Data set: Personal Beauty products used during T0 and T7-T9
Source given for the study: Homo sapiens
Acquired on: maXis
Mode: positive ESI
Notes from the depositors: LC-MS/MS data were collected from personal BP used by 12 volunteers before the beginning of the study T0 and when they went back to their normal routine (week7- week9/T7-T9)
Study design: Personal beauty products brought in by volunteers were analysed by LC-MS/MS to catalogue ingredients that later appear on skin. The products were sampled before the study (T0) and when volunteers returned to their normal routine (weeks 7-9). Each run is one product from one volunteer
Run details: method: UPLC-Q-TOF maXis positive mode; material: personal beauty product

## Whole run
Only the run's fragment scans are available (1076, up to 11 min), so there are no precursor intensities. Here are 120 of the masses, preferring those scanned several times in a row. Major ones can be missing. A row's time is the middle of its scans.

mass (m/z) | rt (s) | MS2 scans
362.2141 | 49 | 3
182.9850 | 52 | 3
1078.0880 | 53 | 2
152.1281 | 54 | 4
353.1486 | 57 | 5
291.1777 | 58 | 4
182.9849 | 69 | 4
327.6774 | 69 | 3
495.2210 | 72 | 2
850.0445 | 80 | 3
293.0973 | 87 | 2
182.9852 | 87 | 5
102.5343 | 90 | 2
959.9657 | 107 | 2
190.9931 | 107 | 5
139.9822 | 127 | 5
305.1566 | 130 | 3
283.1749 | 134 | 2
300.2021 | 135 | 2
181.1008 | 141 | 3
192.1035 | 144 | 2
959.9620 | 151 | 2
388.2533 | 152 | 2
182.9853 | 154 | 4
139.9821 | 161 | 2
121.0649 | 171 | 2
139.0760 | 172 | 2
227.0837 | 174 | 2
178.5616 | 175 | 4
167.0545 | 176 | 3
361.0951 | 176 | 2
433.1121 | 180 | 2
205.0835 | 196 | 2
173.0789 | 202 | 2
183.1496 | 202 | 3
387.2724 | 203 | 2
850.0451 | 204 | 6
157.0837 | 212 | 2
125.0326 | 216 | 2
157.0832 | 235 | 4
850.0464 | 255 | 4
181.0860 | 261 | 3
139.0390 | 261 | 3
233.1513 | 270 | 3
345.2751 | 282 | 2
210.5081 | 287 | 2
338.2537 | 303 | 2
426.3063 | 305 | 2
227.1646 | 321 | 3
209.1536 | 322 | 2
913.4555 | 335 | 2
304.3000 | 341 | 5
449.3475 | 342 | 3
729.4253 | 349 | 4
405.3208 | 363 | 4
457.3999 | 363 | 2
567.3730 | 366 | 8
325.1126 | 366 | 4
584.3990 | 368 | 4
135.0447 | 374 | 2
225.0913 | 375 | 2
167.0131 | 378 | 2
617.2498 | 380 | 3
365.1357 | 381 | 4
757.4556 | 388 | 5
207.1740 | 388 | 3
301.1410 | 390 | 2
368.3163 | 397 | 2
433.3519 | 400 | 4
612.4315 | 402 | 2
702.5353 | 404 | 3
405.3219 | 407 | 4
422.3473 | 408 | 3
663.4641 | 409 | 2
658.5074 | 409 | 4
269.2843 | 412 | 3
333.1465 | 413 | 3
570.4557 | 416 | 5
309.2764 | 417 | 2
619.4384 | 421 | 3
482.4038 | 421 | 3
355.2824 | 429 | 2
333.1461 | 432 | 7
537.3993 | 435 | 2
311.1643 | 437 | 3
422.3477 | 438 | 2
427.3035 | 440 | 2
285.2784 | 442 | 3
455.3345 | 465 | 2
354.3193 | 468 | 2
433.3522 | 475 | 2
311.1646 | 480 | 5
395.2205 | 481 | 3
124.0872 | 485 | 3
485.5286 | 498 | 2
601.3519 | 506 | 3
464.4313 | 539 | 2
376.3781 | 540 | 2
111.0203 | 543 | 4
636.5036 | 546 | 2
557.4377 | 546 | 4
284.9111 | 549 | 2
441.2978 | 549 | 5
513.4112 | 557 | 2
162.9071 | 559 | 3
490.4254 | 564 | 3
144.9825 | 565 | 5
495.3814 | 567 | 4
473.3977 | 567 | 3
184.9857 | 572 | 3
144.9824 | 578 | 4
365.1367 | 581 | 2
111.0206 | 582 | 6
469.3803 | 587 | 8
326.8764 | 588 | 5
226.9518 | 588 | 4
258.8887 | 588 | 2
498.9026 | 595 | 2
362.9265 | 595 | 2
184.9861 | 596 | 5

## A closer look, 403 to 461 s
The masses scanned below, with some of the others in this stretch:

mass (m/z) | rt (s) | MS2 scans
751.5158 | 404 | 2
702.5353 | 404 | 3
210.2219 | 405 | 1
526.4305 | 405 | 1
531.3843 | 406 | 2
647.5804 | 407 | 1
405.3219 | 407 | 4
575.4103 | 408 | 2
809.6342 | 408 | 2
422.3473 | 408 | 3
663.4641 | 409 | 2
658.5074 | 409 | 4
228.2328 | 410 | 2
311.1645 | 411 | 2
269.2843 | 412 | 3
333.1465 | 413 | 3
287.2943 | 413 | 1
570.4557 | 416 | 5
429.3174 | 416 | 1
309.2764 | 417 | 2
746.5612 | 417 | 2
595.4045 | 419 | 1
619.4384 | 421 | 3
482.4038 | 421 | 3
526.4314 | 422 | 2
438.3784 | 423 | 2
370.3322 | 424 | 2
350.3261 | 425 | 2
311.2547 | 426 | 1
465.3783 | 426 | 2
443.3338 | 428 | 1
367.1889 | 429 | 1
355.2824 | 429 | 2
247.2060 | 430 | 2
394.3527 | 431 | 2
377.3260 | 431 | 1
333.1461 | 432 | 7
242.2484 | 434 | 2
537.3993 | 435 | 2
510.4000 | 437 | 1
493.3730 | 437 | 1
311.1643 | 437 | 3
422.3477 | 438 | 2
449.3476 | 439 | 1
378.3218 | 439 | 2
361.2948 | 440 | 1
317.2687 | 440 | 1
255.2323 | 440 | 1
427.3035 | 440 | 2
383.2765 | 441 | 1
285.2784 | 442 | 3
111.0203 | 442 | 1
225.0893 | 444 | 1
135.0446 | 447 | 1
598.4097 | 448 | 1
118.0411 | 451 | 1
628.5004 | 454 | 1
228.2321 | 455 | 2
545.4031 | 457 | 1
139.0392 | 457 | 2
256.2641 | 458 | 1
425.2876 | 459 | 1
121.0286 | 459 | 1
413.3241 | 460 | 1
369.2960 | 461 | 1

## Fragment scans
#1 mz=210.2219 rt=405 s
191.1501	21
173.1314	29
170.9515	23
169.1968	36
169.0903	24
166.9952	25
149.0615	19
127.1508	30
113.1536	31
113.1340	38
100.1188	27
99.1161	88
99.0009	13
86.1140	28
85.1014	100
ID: Tentative composition C14H28N+. Much of the strong signal is not assigned to this ion.

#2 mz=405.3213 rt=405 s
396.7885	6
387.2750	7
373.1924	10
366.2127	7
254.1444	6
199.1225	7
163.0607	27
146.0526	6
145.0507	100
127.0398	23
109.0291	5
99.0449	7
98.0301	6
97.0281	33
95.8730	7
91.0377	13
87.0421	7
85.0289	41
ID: Tentatively 2-hexadecoxy-6-(hydroxymethyl)oxane-3,4,5-triol, CCCCCCCCCCCCCCCCOC1OC(CO)C(O)C(O)C1O or a related isomer (C22H44O6, [M+H]+). Class: Fatty Acyls.
Possible structures for C22H44O6 [M+H]+ (probability):
2-hexadecoxy-6-(hydroxymethyl)oxane-3,4,5-triol, CCCCCCCCCCCCCCCCOC1OC(CO)C(O)C(O)C1O (0.49)
something else (0.51)
Assigned peaks:
m/z 85.0289 C4H5O2+
m/z 91.0377 C3H7O3+
m/z 97.0281 C5H5O2+
m/z 99.0449 C5H7O2+
m/z 109.0291 C6H5O2+
m/z 127.0398 C6H7O3+
m/z 145.0507 C6H9O4+
m/z 163.0607 C6H11O5+

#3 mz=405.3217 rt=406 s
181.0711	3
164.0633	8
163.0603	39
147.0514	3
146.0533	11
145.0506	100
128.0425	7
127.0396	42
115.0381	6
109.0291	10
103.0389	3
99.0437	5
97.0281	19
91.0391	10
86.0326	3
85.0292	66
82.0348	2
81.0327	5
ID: Ion C22H45O6+, likely [M+H]+ of C22H44O6; structure open. Class: Fatty Acyls.
Possible structures for C22H44O6 [M+H]+ (probability):
2-hexadecoxy-6-(hydroxymethyl)oxane-3,4,5-triol, CCCCCCCCCCCCCCCCOC1OC(CO)C(O)C(O)C1O (0.50)
something else (0.50)
Assigned peaks:
m/z 81.0327 C5H5O+
m/z 85.0292 C4H5O2+
m/z 91.0391 C3H7O3+
m/z 97.0281 C5H5O2+
m/z 99.0437 C5H7O2+
m/z 109.0291 C6H5O2+
m/z 115.0381 C5H7O3+
m/z 127.0396 C6H7O3+
m/z 145.0506 C6H9O4+
m/z 163.0603 C6H11O5+

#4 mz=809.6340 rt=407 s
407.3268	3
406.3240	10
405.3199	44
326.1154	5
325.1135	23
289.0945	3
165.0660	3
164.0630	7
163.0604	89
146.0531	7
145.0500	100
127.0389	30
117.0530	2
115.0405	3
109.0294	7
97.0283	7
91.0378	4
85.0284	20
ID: Comes out with scan 2, and together they fit one molecule, C22H44O6, as [M+H]+ there and [2M+H]+ here. So this ion is probably C44H89O12+.
Assigned peaks:
m/z 85.0284 C4H5O2+
m/z 91.0378 C3H7O3+
m/z 97.0283 C5H5O2+
m/z 109.0294 C6H5O2+
m/z 127.0389 C6H7O3+
m/z 145.0500 C6H9O4+
m/z 163.0604 C6H11O5+
m/z 325.1135 C12H21O10+
m/z 405.3199 C22H45O6+

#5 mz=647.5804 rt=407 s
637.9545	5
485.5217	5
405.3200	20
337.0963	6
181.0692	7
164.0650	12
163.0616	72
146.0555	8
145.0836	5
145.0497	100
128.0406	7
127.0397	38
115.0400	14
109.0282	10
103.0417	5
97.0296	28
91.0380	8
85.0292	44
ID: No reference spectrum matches. Formula: undetermined. Fragments with one fitting formula: 97.0296 C5H5O2+, 91.0380 C3H7O3+, 85.0292 C4H5O2+.

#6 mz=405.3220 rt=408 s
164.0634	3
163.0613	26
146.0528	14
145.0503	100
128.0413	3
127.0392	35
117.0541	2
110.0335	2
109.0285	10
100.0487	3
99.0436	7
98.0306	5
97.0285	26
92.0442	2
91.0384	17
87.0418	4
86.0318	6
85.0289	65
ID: Ion C22H45O6+, likely [M+H]+ of C22H44O6; structure open. Class: Fatty Acyls.
Possible structures for C22H44O6 [M+H]+ (probability):
2-hexadecoxy-6-(hydroxymethyl)oxane-3,4,5-triol, CCCCCCCCCCCCCCCCOC1OC(CO)C(O)C(O)C1O (0.50)
something else (0.50)
Assigned peaks:
m/z 85.0289 C4H5O2+
m/z 91.0384 C3H7O3+
m/z 97.0285 C5H5O2+
m/z 99.0436 C5H7O2+
m/z 109.0285 C6H5O2+
m/z 127.0392 C6H7O3+
m/z 145.0503 C6H9O4+
m/z 163.0613 C6H11O5+

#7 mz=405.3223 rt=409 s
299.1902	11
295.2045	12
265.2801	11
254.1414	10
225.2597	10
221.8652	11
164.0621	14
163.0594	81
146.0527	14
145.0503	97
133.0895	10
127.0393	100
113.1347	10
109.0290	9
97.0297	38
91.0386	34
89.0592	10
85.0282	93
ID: Ion C22H45O6+, likely [M+H]+ of C22H44O6; structure open. Class: Fatty Acyls.
Possible structures for C22H44O6 [M+H]+ (probability):
2-hexadecoxy-6-(hydroxymethyl)oxane-3,4,5-triol, CCCCCCCCCCCCCCCCOC1OC(CO)C(O)C(O)C1O (0.48)
something else (0.52)
Assigned peaks:
m/z 85.0282 C4H5O2+
m/z 91.0386 C3H7O3+
m/z 97.0297 C5H5O2+
m/z 109.0290 C6H5O2+
m/z 127.0393 C6H7O3+
m/z 145.0503 C6H9O4+
m/z 163.0594 C6H11O5+

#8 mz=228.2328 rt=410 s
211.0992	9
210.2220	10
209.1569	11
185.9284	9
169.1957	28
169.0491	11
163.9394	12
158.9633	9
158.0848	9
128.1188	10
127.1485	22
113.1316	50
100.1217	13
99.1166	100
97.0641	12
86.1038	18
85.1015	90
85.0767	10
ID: The ion is C14H30NO+.
Assigned peaks:
m/z 85.1015 C6H13+
m/z 97.0641 C6H9O+
m/z 99.1166 C7H15+
m/z 113.1316 C8H17+
m/z 127.1485 C9H19+
m/z 169.1957 C12H25+ (C2H5NO lost)
m/z 210.2220 C14H28N+ (H2O lost)

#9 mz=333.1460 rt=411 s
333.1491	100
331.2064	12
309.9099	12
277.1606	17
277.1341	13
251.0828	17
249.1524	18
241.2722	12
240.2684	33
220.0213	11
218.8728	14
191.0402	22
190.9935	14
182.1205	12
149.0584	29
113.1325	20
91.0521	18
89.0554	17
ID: The ion is C20H22NaO3+. Another ion of the same compound would help confirm this.

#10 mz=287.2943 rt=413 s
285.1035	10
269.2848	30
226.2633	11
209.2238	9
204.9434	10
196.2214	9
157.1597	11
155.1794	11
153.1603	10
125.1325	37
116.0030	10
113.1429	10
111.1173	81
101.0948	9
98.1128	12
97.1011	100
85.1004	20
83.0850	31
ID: Tentative composition C18H39O2+.
Possible structures for C18H38O2 [M+H]+ (probability):
octadecane-1,12-diol, CCCCCCC(O)CCCCCCCCCCCO (0.20)
1,2-octadecanediol, CCCCCCCCCCCCCCCCC(O)CO (0.06)
octadecane-1,4-diol, CCCCCCCCCCCCCCC(O)CCCO (0.04)
octadecane-1,3-diol, CCCCCCCCCCCCCCCC(O)CCO (0.03)
something else (0.67)
Assigned peaks:
m/z 83.0850 C6H11+
m/z 85.1004 C6H13+
m/z 97.1011 C7H13+
m/z 101.0948 C6H13O+
m/z 111.1173 C8H15+
m/z 125.1325 C9H17+
m/z 155.1794 C11H23+
m/z 157.1597 C10H21O+
m/z 269.2848 C18H37O+ (H2O lost)

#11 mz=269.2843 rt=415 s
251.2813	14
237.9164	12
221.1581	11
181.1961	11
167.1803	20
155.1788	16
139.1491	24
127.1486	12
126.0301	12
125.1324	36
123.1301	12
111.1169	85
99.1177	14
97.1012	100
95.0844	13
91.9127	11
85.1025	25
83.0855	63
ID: Ion C18H37O+, likely [M+H]+ of C18H36O; structure open.
Assigned peaks:
m/z 83.0855 C6H11+
m/z 85.1025 C6H13+
m/z 95.0844 C7H11+
m/z 97.1012 C7H13+
m/z 99.1177 C7H15+
m/z 111.1169 C8H15+
m/z 125.1324 C9H17+
m/z 127.1486 C9H19+
m/z 139.1491 C10H19+
m/z 155.1788 C11H23+
m/z 167.1803 C12H23+
m/z 181.1961 C13H25+ (C5H12O lost)

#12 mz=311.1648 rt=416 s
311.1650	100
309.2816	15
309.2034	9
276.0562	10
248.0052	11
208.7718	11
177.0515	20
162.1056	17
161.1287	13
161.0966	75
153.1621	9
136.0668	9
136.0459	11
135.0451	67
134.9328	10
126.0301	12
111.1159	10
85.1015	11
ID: Tentatively Avobenzone, COc1ccc(C(=O)CC(=O)c2ccc(C(C)(C)C)cc2)cc1 (C20H22O3, [M+H]+). Class: Linear 1,3-diarylpropanoids.
Possible structures for C20H22O3 [M+H]+ (probability):
Avobenzone, COc1ccc(C(=O)CC(=O)c2ccc(C(C)(C)C)cc2)cc1 (0.59)
something else (0.41)
Assigned peaks:
m/z 85.1015 C6H13+
m/z 111.1159 C8H15+
m/z 135.0451 C8H7O2+
m/z 161.0966 C11H13O+
m/z 311.1650 precursor

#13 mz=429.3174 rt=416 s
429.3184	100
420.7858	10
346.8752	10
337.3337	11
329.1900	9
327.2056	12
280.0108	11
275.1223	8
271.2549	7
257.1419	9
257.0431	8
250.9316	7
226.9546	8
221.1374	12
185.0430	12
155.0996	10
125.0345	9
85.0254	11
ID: Tentative composition C22H46NaO6+. Another ion of the same compound would help confirm this.

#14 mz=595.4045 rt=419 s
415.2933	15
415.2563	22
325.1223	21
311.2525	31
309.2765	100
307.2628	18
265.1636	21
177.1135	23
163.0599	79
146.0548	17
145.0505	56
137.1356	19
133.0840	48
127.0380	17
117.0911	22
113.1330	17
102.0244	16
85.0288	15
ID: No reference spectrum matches. Formula: undetermined. Fragments with one fitting formula: 113.1330 C8H17+, 85.0288 C4H5O2+.

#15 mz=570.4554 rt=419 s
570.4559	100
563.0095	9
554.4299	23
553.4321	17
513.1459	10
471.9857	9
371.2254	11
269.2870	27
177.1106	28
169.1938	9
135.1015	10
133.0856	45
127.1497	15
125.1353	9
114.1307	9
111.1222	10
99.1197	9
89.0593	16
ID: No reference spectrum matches. Formula: undetermined. Fragments with one fitting formula: 169.1938 C12H25+, 135.1015 C6H15O3+, 89.0593 C4H9O2+. Often a marker: 89.0593 (polyethylene glycol unit); isomers are possible.

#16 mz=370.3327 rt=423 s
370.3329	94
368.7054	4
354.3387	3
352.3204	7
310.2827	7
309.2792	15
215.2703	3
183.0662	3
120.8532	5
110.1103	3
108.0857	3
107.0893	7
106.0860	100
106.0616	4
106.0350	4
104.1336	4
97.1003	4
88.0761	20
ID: Likely the lipid FA 18:1 amide of diethanolamine (C22H43NO3, [M+H]+).
Assigned peaks:
m/z 88.0761 C4H10NO+
m/z 106.0860 C4H12NO2+
m/z 309.2792 C20H37O2+ (C2H7NO lost)
m/z 352.3204 C22H42NO2+ (H2O lost)
m/z 370.3329 precursor

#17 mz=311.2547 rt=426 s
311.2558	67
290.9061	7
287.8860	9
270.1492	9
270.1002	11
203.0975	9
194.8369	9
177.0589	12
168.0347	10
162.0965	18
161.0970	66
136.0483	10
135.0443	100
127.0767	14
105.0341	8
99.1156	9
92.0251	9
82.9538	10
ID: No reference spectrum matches. Formula: undetermined. Fragments with one fitting formula: 99.1156 C7H15+.

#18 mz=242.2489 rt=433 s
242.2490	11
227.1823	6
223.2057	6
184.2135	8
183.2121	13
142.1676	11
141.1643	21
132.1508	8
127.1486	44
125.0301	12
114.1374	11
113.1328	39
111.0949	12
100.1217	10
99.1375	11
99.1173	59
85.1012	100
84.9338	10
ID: Tentative composition C15H32NO+.
Assigned peaks:
m/z 85.1012 C6H13+
m/z 99.1173 C7H15+
m/z 113.1328 C8H17+
m/z 127.1486 C9H19+
m/z 141.1643 C10H21+
m/z 183.2121 C13H27+ (C2H5NO lost)
m/z 242.2490 precursor

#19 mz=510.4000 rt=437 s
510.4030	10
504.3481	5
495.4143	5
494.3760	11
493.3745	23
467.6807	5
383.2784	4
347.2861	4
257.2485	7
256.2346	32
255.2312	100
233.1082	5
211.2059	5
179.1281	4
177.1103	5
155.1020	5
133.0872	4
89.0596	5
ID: Tentatively CCCCCCCCCCCCCC(=O)OCCOCCOCCOCCOCCOCCO or a related isomer (C26H52O8, [M+NH4]+). Class: Fatty Acyls.
Assigned peaks:
m/z 89.0596 C4H9O2+
m/z 133.0872 C6H13O3+
m/z 179.1281 C8H19O4+
m/z 211.2059 C14H27O+
m/z 255.2312 C16H31O2+
m/z 257.2485 C16H33O2+
m/z 493.3745 C26H53O8+ (NH3 lost)
m/z 510.4030 precursor

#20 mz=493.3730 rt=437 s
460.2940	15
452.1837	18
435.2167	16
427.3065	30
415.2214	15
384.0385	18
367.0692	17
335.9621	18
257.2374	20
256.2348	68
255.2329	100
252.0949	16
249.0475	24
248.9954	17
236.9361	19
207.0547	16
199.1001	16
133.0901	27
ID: Comes out with scan 19, and the two masses fit one molecule, C26H52O8, as [M+NH4]+ there and [M+H]+ here. That would make the ion C26H53O8+.

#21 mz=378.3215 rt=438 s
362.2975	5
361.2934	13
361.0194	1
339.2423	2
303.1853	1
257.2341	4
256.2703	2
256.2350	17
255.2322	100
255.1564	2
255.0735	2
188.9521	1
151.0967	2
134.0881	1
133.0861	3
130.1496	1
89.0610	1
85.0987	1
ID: Ion C20H44NO5+, likely [M+NH4]+ of C20H40O5; structure open. Much of the strong signal is not assigned to this ion.

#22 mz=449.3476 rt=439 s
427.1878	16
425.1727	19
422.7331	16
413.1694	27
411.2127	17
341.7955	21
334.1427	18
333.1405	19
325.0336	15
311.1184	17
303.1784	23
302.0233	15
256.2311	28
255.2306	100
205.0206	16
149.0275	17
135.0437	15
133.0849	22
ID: Tentative composition C24H49O7+. Much of the strong signal is not assigned to this ion.

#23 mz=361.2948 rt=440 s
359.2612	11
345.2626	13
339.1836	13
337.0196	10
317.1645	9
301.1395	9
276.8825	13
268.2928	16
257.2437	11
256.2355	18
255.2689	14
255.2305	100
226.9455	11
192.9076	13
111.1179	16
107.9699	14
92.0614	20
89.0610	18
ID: [M+H]+ of C20H40O5; probably 2-[2-(2-hydroxyethoxy)ethoxy]ethyl tetradecanoate, CCCCCCCCCCCCCC(=O)OCCOCCOCCO or a near isomer.
Assigned peaks:
m/z 111.1179 C8H15+
m/z 255.2305 C16H31O2+
m/z 255.2689 C17H35O+
m/z 345.2626 C19H37O5+ (CH4 lost)

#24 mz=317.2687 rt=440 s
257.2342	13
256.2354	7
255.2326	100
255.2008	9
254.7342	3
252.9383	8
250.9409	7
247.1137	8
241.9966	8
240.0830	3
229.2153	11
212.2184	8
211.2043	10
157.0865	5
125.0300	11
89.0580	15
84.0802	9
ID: Tentative composition C18H37O4+.
Possible structures for C18H36O4 [M+H]+ (probability):
2-(2-hydroxyethoxy)ethyl tetradecanoate, CCCCCCCCCCCCCC(=O)OCCOCCO (0.38)
something else (0.62)
Assigned peaks:
m/z 157.0865 C8H13O3+
m/z 211.2043 C14H27O+
m/z 229.2153 C14H29O2+ (C4H8O2 lost)
m/z 255.2326 C16H31O2+ (C2H6O2 lost)

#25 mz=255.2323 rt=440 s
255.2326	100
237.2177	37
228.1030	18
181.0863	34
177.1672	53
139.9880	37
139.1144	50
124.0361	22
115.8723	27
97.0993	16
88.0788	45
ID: Tentative composition C16H31O2+. Much of the strong signal is not assigned to this ion.

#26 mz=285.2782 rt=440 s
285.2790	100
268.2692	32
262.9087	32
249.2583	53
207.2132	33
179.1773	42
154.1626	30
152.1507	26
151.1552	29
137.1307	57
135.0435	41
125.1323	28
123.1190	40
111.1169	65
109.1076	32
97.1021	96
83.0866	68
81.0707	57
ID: The ion is C18H37O2+. Much of the strong signal is not assigned to this ion.

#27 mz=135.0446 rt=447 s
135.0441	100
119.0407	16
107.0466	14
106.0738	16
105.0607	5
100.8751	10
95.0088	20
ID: Tentative composition C8H7O2+.

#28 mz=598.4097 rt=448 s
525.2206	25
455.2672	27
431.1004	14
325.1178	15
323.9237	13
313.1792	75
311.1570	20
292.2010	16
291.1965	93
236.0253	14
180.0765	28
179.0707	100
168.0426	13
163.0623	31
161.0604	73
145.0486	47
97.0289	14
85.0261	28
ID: Tentatively Octinoxate, CCCCC(CC)COC(=O)C=Cc1ccc(OC)cc1 (C18H26O3, [2M+NH4]+). Another ion of the same compound would help confirm this.
Assigned peaks:
m/z 97.0289 C5H5O2+
m/z 145.0486 C6H9O4+
m/z 161.0604 C10H9O2+
m/z 179.0707 C10H11O3+
m/z 291.1965 C18H27O3+
m/z 313.1792 C20H25O3+

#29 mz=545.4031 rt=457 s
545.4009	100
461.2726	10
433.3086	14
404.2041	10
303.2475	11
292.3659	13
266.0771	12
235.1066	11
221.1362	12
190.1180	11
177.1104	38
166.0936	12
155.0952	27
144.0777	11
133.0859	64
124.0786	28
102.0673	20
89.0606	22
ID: The ion is C28H58NaO8+. Another ion of the same compound would help confirm this.

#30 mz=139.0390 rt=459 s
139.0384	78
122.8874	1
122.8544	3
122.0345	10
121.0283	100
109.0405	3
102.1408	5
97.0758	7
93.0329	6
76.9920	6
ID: Ion C7H7O3+, likely [M+H]+ of C7H6O3; structure open. This scan alone may not settle the call.
Possible structures for C7H6O3 [M+H]+ (probability):
Salicylic acid, O=C(O)c1ccccc1O (0.46)
4-Hydroxybenzoic acid, O=C(O)c1ccc(O)cc1 (0.08)
something else (0.46)
Assigned peaks:
m/z 93.0329 C6H5O+ (CH2O2 lost)
m/z 121.0283 C7H5O2+ (H2O lost)
m/z 139.0384 precursor

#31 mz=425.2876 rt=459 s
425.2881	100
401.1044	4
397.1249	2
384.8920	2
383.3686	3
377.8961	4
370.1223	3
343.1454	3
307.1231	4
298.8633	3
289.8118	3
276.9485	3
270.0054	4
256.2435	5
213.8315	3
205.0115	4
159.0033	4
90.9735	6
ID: The ion is C22H42NaO6+. Another ion of the same compound would help confirm this.

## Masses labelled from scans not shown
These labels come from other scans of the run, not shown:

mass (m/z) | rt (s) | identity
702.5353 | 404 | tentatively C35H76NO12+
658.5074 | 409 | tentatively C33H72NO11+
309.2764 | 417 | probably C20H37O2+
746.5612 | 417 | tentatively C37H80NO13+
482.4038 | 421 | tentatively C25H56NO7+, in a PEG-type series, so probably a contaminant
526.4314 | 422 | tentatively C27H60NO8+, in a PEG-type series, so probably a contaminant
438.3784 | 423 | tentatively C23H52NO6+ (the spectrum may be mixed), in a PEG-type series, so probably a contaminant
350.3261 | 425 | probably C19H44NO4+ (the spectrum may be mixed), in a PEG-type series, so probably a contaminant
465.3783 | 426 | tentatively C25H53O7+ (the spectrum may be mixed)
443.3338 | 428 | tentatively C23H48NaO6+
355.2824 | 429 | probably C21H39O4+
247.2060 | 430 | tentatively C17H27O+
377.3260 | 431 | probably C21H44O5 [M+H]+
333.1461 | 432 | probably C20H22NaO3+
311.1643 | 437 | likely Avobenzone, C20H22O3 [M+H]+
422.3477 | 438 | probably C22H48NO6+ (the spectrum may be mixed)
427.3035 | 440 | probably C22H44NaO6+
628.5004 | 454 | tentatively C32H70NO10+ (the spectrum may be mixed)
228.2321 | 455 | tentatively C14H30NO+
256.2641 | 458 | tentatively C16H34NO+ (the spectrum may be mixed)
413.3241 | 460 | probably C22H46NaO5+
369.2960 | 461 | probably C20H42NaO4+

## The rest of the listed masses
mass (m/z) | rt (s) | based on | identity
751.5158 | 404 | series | likely a PEG-type polymer or detergent, in a series 44.026 Da apart in neutral mass
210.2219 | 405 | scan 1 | tentatively C14H28N+ (the spectrum may be mixed)
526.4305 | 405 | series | likely a PEG-type polymer or detergent, in a series 44.026 Da apart in neutral mass
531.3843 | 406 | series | likely a PEG-type polymer or detergent, in a series 44.026 Da apart in neutral mass
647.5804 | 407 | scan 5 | unlabelled
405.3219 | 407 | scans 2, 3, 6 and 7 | tentatively 2-hexadecoxy-6-(hydroxymethyl)oxane-3,4,5-triol or an isomer, C22H44O6 [M+H]+
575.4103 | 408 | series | likely a PEG-type polymer or detergent, in a series 44.026 Da apart in neutral mass
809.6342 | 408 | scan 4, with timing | probably [2M+H]+ of the molecule that gives 405.3219 (C22H44O6)
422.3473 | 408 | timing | probably [M+NH4]+ of the molecule that gives 405.3219 (C22H44O6)
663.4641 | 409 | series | likely a PEG-type polymer or detergent, in a series 44.026 Da apart in neutral mass
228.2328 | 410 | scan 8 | C14H30NO+
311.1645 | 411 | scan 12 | tentatively Avobenzone, C20H22O3 [M+H]+
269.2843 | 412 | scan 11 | probably C18H36O [M+H]+
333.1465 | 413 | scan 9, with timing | probably [M+Na]+ of the molecule that gives 311.1645 (tentatively Avobenzone)
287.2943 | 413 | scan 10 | tentatively C18H39O2+
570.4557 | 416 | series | likely a PEG-type polymer or detergent, in a series 44.026 Da apart in neutral mass
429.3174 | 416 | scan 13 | tentatively C22H46NaO6+
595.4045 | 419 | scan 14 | unlabelled
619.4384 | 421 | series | likely a PEG-type polymer or detergent, in a series 44.026 Da apart in neutral mass
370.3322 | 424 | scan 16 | likely FA 18:1 amide of diethanolamine, C22H43NO3 [M+H]+, usually a lab contaminant
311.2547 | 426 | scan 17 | unlabelled
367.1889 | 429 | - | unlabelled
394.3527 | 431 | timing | probably [M+NH4]+ of the molecule that gives 377.3260 (C21H44O5)
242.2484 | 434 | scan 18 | tentatively C15H32NO+
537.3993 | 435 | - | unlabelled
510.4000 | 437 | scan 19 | tentatively CCCCCCCCCCCCCC(=O)OCCOCCOCCOCCOCCOCCO or an isomer, C26H52O8 [M+NH4]+, usually a lab contaminant
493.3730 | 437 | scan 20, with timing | probably [M+H]+ of the molecule that gives 510.4000 (tentatively CCCCCCCCCCCCCC(=O)OCCOCCOCCOCCOCCOCCO or an isomer), usually a lab contaminant
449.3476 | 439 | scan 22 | tentatively C24H49O7+ (the spectrum may be mixed)
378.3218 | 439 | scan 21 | probably C20H40O5 [M+NH4]+ (the spectrum may be mixed)
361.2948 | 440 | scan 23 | likely 2-[2-(2-hydroxyethoxy)ethoxy]ethyl tetradecanoate or an isomer, C20H40O5 [M+H]+, usually a lab contaminant
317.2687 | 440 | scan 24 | tentatively C18H37O4+
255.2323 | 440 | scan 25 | tentatively C16H31O2+ (the spectrum may be mixed)
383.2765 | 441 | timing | probably [M+Na]+ of the molecule that gives 361.2948 (C20H40O5), usually a lab contaminant
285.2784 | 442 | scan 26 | probably C18H37O2+ (the spectrum may be mixed)
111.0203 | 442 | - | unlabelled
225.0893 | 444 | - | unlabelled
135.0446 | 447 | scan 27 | tentatively C8H7O2+
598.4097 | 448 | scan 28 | tentatively Octinoxate, C18H26O3 [2M+NH4]+, usually a lab contaminant
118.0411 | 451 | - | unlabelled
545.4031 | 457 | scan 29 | probably C28H58NaO8+
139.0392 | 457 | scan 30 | probably C7H6O3 [M+H]+
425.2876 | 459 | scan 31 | probably C22H42NaO6+
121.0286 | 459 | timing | probably [M+H-H2O]+ of the molecule that gives 139.0392 (C7H6O3)

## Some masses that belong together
- At 407 s, 3 masses probably come from one molecule, tentatively 2-hexadecoxy-6-(hydroxymethyl)oxane-3,4,5-triol or an isomer (C22H44O6): 405.3219 [M+H]+, 422.3473 [M+NH4]+ and 809.6342 [2M+H]+.
- At 411 s, 2 masses probably come from one molecule, tentatively Avobenzone (C20H22O3): 311.1645 [M+H]+ and 333.1465 [M+Na]+.
- At 431 s, 2 masses probably come from one molecule, C21H44O5: 377.3260 [M+H]+ and 394.3527 [M+NH4]+.
- At 437 s, 2 masses probably come from one molecule, tentatively CCCCCCCCCCCCCC(=O)OCCOCCOCCOCCOCCOCCO or an isomer (C26H52O8), usually a lab contaminant: 510.4000 [M+NH4]+ and 493.3730 [M+H]+.
- At 440 s, 2 masses probably come from one molecule, likely 2-[2-(2-hydroxyethoxy)ethoxy]ethyl tetradecanoate or an isomer (C20H40O5), usually a lab contaminant: 361.2948 [M+H]+ and 383.2765 [M+Na]+.
- At 457 s, 2 masses probably come from one molecule, C7H6O3: 139.0392 [M+H]+ and 121.0286 [M+H-H2O]+.